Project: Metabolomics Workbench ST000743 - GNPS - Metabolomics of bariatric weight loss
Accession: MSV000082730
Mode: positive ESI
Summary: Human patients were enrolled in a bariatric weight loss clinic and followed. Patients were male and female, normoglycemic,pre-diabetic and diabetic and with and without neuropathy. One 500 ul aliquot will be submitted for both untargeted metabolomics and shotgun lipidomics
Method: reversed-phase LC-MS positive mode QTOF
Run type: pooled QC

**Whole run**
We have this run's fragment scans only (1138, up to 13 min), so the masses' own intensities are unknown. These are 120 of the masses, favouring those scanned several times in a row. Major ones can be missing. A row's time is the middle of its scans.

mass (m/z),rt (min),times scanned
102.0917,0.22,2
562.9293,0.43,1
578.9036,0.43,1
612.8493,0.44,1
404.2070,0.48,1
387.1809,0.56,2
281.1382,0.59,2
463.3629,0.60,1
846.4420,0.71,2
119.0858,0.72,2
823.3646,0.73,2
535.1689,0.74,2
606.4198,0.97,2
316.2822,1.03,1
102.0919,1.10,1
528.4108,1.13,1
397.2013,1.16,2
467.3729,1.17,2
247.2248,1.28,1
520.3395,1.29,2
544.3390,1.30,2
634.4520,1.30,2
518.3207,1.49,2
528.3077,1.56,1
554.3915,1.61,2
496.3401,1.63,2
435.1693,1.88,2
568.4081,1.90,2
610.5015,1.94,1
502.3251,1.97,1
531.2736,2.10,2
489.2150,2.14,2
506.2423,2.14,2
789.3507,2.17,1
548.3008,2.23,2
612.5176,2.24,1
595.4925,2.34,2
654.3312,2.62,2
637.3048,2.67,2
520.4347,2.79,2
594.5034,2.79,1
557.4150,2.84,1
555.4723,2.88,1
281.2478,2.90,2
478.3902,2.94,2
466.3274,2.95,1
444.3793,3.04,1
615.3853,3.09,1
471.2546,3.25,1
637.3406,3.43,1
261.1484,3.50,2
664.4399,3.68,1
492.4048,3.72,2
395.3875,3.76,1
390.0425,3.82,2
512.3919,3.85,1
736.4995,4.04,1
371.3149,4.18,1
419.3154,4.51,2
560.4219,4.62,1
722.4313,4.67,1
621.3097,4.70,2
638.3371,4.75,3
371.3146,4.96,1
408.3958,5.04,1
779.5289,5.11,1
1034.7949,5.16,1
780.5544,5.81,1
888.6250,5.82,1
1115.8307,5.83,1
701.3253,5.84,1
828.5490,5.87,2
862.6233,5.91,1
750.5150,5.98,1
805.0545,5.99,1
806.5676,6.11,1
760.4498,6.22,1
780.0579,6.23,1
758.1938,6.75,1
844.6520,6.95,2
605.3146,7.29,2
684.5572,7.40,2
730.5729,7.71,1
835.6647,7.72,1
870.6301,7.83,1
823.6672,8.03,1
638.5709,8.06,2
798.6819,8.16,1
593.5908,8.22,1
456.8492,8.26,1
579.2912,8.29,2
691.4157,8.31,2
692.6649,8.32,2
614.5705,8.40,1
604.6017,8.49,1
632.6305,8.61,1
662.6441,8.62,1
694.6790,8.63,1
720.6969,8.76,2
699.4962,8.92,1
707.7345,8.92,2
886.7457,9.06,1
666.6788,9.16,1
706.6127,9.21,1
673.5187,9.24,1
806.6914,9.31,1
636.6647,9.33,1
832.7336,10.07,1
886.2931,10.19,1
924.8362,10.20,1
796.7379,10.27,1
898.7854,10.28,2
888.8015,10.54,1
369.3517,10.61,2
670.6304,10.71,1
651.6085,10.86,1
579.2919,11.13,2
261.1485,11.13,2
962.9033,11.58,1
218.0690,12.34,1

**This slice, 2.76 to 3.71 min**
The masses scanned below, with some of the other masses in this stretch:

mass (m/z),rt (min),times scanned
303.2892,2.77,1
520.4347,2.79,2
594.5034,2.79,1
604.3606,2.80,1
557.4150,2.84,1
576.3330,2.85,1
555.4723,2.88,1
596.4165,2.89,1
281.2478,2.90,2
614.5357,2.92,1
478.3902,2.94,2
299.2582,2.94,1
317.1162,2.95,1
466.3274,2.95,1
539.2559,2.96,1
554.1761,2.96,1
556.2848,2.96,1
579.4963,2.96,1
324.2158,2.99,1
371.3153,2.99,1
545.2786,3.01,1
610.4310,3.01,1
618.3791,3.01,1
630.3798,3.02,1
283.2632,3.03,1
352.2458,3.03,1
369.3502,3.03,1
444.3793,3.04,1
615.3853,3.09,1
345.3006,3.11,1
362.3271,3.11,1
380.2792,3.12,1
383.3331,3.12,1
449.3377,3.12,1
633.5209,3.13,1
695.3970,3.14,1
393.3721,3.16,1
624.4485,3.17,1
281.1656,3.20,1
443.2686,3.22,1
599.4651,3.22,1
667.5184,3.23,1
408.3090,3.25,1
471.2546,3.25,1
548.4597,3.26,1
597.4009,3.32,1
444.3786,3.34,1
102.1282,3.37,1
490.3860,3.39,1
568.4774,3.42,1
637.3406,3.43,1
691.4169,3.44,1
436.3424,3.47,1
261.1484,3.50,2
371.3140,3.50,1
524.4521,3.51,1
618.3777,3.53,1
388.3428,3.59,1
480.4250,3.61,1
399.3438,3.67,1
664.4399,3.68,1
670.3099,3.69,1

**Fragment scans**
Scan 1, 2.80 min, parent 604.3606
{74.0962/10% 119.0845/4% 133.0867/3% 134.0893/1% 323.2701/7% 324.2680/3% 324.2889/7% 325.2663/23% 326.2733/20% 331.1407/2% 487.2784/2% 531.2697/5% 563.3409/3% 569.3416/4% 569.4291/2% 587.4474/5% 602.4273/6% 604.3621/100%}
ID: By mass alone: 119.0845 C9H11+, 74.0962 C4H12N+.

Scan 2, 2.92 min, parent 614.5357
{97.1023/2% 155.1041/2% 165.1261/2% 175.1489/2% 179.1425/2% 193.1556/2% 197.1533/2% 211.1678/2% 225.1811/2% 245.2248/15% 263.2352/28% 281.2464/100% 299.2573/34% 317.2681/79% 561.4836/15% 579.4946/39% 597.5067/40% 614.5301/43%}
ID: C36H72NO6+; most likely C36H68O6 as [M+NH4]+. No structure assigned. (p = 0.91).
Peak formulas, by exact mass: 614.5301 C36H72NO6+ precursor | 597.5067 C36H69O6+ (NH3 lost) | 579.4946 C36H67O5+ (H2O + NH3 lost) | 561.4836 C36H65O4+ (2 H2O + NH3 lost) | 317.2681 C18H37O4+ | 299.2573 C18H35O3+ | 281.2464 C18H33O2+ | 263.2352 C18H31O+ | 245.2248 C18H29+

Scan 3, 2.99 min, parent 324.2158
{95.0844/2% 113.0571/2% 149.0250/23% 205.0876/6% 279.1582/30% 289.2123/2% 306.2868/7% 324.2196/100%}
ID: Losses from the precursor: C2H7N to 279.1582. Candidate ion formulas, none certain: C18H30NO4+ 0.30.

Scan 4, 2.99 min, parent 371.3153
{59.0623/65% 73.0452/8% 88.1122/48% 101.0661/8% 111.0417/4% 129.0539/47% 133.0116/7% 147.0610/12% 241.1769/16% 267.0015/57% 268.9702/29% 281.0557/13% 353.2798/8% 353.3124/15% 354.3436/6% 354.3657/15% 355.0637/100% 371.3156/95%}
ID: Likely siloxane background ion. (p = 0.95)

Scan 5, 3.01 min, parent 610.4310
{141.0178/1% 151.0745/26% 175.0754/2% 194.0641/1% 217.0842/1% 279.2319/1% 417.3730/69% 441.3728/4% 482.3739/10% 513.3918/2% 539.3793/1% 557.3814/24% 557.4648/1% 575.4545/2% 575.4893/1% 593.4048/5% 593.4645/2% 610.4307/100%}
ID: C34H60NO8+; most likely C34H56O8 as [M+NH4]+. No structure assigned. (p = 1.00). Class: Prenol lipids.
Peak formulas, by exact mass: 610.4307 C34H60NO8+ precursor | 593.4048 C34H57O8+ (NH3 lost) | 557.3814 C34H53O6+ (2 H2O + NH3 lost) | 482.3739 C32H50O3+• | 441.3728 C30H49O2+ | 417.3730 C28H49O2+ | 151.0745 C9H11O2+
Candidates for C34H56O8 [M+NH4]+, with the chance of each: Cc1c(OC2OC(C(=O)O)C(O)C(O)C2O)cc2c(c1C)OC(C)(CCCC(C)CCCC(C)CCCC(C)C)CC2 (in silico): 0.19 | other: 0.81

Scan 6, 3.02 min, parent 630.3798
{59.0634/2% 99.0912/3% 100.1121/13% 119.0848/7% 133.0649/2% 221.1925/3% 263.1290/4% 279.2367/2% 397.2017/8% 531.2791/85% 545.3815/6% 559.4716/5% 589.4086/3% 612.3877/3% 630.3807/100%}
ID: By mass alone: 119.0848 C9H11+, 100.1121 C6H14N+.

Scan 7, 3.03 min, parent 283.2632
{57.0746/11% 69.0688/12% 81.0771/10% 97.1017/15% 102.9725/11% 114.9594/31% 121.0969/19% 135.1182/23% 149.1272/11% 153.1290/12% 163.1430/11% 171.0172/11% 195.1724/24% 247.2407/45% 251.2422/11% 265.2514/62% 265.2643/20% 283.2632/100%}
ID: Ion formula C18H35O2+; adduct and structure open. May be an in-source fragment.

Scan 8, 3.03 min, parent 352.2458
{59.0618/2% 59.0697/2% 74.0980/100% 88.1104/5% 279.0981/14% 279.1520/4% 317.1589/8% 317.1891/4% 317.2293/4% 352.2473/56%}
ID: Best ion formula, uncertain: C20H34NO4+. This scan alone may not settle the call.

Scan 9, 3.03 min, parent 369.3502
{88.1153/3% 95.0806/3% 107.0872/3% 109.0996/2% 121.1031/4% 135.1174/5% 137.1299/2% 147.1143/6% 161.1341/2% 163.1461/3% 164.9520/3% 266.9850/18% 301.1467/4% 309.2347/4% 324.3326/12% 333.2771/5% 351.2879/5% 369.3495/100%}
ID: Best ion formula, uncertain: C27H45+. This scan alone may not settle the call.

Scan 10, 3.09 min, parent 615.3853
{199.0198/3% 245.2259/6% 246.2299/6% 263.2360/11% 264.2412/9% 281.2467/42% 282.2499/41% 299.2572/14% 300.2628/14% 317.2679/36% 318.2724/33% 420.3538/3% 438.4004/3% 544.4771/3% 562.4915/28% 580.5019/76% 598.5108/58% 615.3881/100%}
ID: Elutes with scan 5, and the two masses fit one molecule, C34H56O8, as [M+NH4]+ there and [M+Na]+ here. That would make the ion C34H56NaO8+.

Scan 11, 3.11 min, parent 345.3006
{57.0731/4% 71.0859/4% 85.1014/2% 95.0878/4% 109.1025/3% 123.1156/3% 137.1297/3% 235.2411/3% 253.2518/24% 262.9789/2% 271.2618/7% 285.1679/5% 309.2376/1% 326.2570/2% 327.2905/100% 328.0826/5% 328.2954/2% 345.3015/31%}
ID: Tentatively the lipid MG 17:0 (C20H40O4, [M+H]+). (p = 0.62).
Peak formulas, by exact mass: 345.3015 C20H41O4+ precursor | 327.2905 C20H39O3+ (H2O lost) | 271.2618 C17H35O2+ (C3H6O2 lost) | 253.2518 C17H33O+ (C3H8O3 lost)

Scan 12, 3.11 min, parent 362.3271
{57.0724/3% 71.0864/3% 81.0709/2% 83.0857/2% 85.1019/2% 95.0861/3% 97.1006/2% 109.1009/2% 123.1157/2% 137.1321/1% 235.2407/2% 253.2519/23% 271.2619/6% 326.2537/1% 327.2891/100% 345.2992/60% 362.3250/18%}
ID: Comes out with scan 11, and together they fit one molecule, C20H40O4, as [M+H]+ there and [M+NH4]+ here. Likely the lipid MG 17:0 (C20H40O4, [M+NH4]+). (p = 0.83).
Peak formulas, by exact mass: 362.3250 C20H44NO4+ precursor | 345.2992 C20H41O4+ (NH3 lost) | 327.2891 C20H39O3+ (H2O + NH3 lost) | 271.2619 C17H35O2+ (C3H9NO2 lost) | 253.2519 C17H33O+

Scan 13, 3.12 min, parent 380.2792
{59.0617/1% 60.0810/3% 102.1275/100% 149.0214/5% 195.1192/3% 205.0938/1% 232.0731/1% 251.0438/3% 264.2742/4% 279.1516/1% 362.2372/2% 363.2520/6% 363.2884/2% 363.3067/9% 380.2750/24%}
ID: By mass alone: 102.1275 C6H16N+. Candidate ion formulas, none certain: C22H38NO4+ 0.73.

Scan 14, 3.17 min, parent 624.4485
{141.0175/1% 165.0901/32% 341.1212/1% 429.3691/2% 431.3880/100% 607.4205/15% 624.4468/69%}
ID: C35H62NO8+; most likely C35H58O8 as [M+NH4]+. No structure assigned. (p = 1.00). Class: Prenol lipids.
Peak formulas, by exact mass: 624.4468 C35H62NO8+ precursor | 607.4205 C35H59O8+ (NH3 lost) | 431.3880 C29H51O2+ | 165.0901 C10H13O2+
Candidates for C35H58O8 [M+NH4]+, with the chance of each: Cc1c(C)c2c(c(C)c1OC1OC(C(=O)O)C(O)C(O)C1O)CCC(C)(CCCC(C)CCCC(C)CCCC(C)C)O2 (in silico): 0.23 | other: 0.77

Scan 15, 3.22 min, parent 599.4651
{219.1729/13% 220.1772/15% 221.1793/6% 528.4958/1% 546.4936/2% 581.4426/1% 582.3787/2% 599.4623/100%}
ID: Best ion formula, uncertain: C36H64NaO5+. Another ion of the same compound would help confirm this.

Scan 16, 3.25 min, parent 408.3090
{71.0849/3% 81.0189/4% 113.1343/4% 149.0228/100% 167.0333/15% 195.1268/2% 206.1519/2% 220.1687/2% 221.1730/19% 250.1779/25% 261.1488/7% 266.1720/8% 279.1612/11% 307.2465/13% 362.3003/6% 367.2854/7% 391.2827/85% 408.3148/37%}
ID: C24H42NO4+; most likely C24H38O4 as [M+NH4]+. No structure assigned. (p = 0.87). Class: Benzene and substituted derivatives.
Peak formulas, by exact mass: 408.3148 C24H42NO4+ precursor | 391.2827 C24H39O4+ (NH3 lost) | 367.2854 C22H39O4+ (C2H3N lost) | 167.0333 C8H7O4+ | 149.0228 C8H5O3+

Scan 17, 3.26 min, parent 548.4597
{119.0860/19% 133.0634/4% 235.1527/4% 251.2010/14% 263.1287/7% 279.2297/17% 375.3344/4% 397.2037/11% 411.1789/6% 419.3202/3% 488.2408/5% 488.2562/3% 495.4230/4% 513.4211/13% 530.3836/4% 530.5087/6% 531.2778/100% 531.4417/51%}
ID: Losses from the precursor: H2O + NH3 to 513.4211. By mass alone: 119.0860 C9H11+.

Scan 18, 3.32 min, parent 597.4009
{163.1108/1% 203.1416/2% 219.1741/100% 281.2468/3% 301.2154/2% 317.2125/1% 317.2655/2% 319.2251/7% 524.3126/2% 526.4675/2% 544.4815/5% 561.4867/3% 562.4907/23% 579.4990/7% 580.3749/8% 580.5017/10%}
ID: Candidate ion formulas, none certain: C34H53N4O5+ 0.18.

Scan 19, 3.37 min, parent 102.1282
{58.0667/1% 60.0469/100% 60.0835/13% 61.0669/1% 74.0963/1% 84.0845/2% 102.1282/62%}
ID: Best ion formula, uncertain: C6H16N+.

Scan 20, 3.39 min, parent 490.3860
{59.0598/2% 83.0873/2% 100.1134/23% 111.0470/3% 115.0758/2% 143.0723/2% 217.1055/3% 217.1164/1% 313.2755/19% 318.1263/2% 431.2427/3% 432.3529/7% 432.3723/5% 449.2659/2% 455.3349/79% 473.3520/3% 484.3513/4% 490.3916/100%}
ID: Best ion formula, uncertain: C30H52NO4+. This scan alone may not settle the call.

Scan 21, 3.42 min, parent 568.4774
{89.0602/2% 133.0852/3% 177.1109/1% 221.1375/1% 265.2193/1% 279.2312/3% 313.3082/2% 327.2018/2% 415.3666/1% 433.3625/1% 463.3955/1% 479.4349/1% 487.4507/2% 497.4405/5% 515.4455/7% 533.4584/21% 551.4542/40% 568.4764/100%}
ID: Best ion formula, uncertain: C30H66NO8+. This spectrum alone may not be enough to confirm it.

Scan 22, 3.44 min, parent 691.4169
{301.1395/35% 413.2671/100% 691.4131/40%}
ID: Best ion formula, uncertain: C40H60NaO8+. (p = 0.82).
Peak formulas, by exact mass: 691.4131 C40H60NaO8+ precursor | 301.1395 C16H22NaO4+

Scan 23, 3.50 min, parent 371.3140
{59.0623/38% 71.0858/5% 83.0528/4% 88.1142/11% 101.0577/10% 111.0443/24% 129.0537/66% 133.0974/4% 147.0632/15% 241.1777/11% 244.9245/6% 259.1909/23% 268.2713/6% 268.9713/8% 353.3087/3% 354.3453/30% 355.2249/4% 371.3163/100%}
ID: C22H43O4+; most likely C22H42O4 as [M+H]+. No structure assigned.

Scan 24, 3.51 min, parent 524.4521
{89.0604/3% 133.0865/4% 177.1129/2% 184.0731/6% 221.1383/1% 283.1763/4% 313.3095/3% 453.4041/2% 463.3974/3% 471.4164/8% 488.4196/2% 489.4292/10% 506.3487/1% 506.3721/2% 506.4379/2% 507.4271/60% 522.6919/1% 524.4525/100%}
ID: [M+NH4]+ of C28H58O7; a weak lead is CCCCCCCCCCCCCCCCOCCOCCOCCOCCOCCOCCO or something close to it. (p = 0.59).
Peak formulas, by exact mass: 524.4525 C28H62NO7+ precursor | 507.4271 C28H59O7+ (NH3 lost) | 463.3974 C26H55O6+ (C2H7NO lost) | 283.1763 C12H27O7+

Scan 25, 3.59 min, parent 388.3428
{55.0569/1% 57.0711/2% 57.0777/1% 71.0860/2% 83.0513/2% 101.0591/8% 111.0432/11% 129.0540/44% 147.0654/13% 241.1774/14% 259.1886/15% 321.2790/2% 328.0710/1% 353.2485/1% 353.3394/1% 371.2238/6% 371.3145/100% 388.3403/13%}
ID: Likely Di(2-ethylhexyl) adipate, CCCCC(CC)COC(=O)CCCCC(=O)OCC(CC)CCCC (C22H42O4, [M+NH4]+). (p = 0.85). Class: Fatty Acyls.
Peak formulas, by exact mass: 388.3403 C22H46NO4+ precursor | 371.3145 C22H43O4+ (NH3 lost) | 259.1886 C14H27O4+ (*OC(=O)CCCCC(=O)OCC(CC)CCCC) | 147.0654 C6H11O4+ | 129.0540 C6H9O3+ | 111.0432 C6H7O2+ | 101.0591 C5H9O2+
Candidates for C22H42O4 [M+NH4]+, with the chance of each: Di(2-ethylhexyl) adipate, CCCCC(CC)COC(=O)CCCCC(=O)OCC(CC)CCCC: 0.85 | Dioctyl adipate, CCCCCCCCOC(=O)CCCCC(=O)OCCCCCCCC: 0.07 | other: 0.08

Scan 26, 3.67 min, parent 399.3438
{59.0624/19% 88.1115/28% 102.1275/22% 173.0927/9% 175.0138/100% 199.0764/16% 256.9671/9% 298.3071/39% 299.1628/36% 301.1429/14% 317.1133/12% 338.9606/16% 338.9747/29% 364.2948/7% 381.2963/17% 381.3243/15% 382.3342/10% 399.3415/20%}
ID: By mass alone: 102.1275 C6H16N+, 88.1115 C5H14N+.

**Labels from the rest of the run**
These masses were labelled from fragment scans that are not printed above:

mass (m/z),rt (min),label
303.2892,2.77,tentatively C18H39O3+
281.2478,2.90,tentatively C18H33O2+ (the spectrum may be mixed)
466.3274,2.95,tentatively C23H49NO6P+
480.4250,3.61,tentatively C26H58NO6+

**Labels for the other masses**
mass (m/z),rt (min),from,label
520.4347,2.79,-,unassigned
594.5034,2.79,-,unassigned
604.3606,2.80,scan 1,unassigned
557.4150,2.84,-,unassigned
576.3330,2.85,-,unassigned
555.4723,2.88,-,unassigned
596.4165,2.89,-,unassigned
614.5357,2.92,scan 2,probably C36H68O6 [M+NH4]+
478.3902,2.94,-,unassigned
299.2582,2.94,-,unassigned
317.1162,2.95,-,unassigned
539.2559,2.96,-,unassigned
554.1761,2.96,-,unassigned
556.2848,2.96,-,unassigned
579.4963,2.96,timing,probably [M+H-H2O]+ of the molecule that gives 614.5357 (C36H68O6)
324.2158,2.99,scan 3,unassigned
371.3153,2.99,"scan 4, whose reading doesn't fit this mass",unassigned
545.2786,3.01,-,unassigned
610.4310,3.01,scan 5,probably C34H56O8 [M+NH4]+
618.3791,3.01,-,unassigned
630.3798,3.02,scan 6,unassigned
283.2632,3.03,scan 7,probably C18H35O2+
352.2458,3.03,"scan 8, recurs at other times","tentatively C20H34NO4+ (perhaps background, or a peak's tail)"
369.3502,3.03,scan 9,tentatively C27H45+
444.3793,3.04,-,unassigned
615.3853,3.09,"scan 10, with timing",probably [M+Na]+ of the molecule that gives 610.4310 (C34H56O8)
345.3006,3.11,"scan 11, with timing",probably [M+H]+ of the molecule that gives 362.3271 (likely MG 17:0)
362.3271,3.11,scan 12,"likely MG 17:0, C20H40O4 [M+NH4]+"
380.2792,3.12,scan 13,unassigned
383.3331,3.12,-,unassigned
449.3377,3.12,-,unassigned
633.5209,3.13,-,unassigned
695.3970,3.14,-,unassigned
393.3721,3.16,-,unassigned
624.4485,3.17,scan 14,probably C35H58O8 [M+NH4]+
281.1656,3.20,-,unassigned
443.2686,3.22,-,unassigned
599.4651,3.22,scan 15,tentatively C36H64NaO5+
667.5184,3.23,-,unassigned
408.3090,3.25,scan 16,probably C24H38O4 [M+NH4]+
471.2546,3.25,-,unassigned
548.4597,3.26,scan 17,unassigned
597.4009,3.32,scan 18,unassigned
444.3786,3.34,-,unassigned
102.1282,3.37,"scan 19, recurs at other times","tentatively C6H16N+ (perhaps background, or a peak's tail)"
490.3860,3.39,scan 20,tentatively C30H52NO4+
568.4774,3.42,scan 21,tentatively C30H66NO8+
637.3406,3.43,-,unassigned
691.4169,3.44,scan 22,tentatively C40H60NaO8+
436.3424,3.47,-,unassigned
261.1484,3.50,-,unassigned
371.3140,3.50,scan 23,probably C22H42O4 [M+H]+
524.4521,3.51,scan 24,"tentatively CCCCCCCCCCCCCCCCOCCOCCOCCOCCOCCOCCO or an isomer, C28H58O7 [M+NH4]+, usually a lab contaminant"
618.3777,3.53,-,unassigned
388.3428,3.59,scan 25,"likely Di(2-ethylhexyl) adipate, C22H42O4 [M+NH4]+, usually a lab contaminant"
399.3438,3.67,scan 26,unassigned
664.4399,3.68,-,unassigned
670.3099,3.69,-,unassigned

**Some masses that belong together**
- At 2.92 min, 2 masses probably come from one molecule, C36H68O6: 614.5357 [M+NH4]+ and 579.4963 [M+H-H2O]+.
- At 3.01 min, 2 masses probably come from one molecule, C34H56O8: 610.4310 [M+NH4]+ and 615.3853 [M+Na]+.
- At 3.11 min, 2 masses probably come from one molecule, likely MG 17:0 (C20H40O4): 362.3271 [M+NH4]+ and 345.3006 [M+H]+.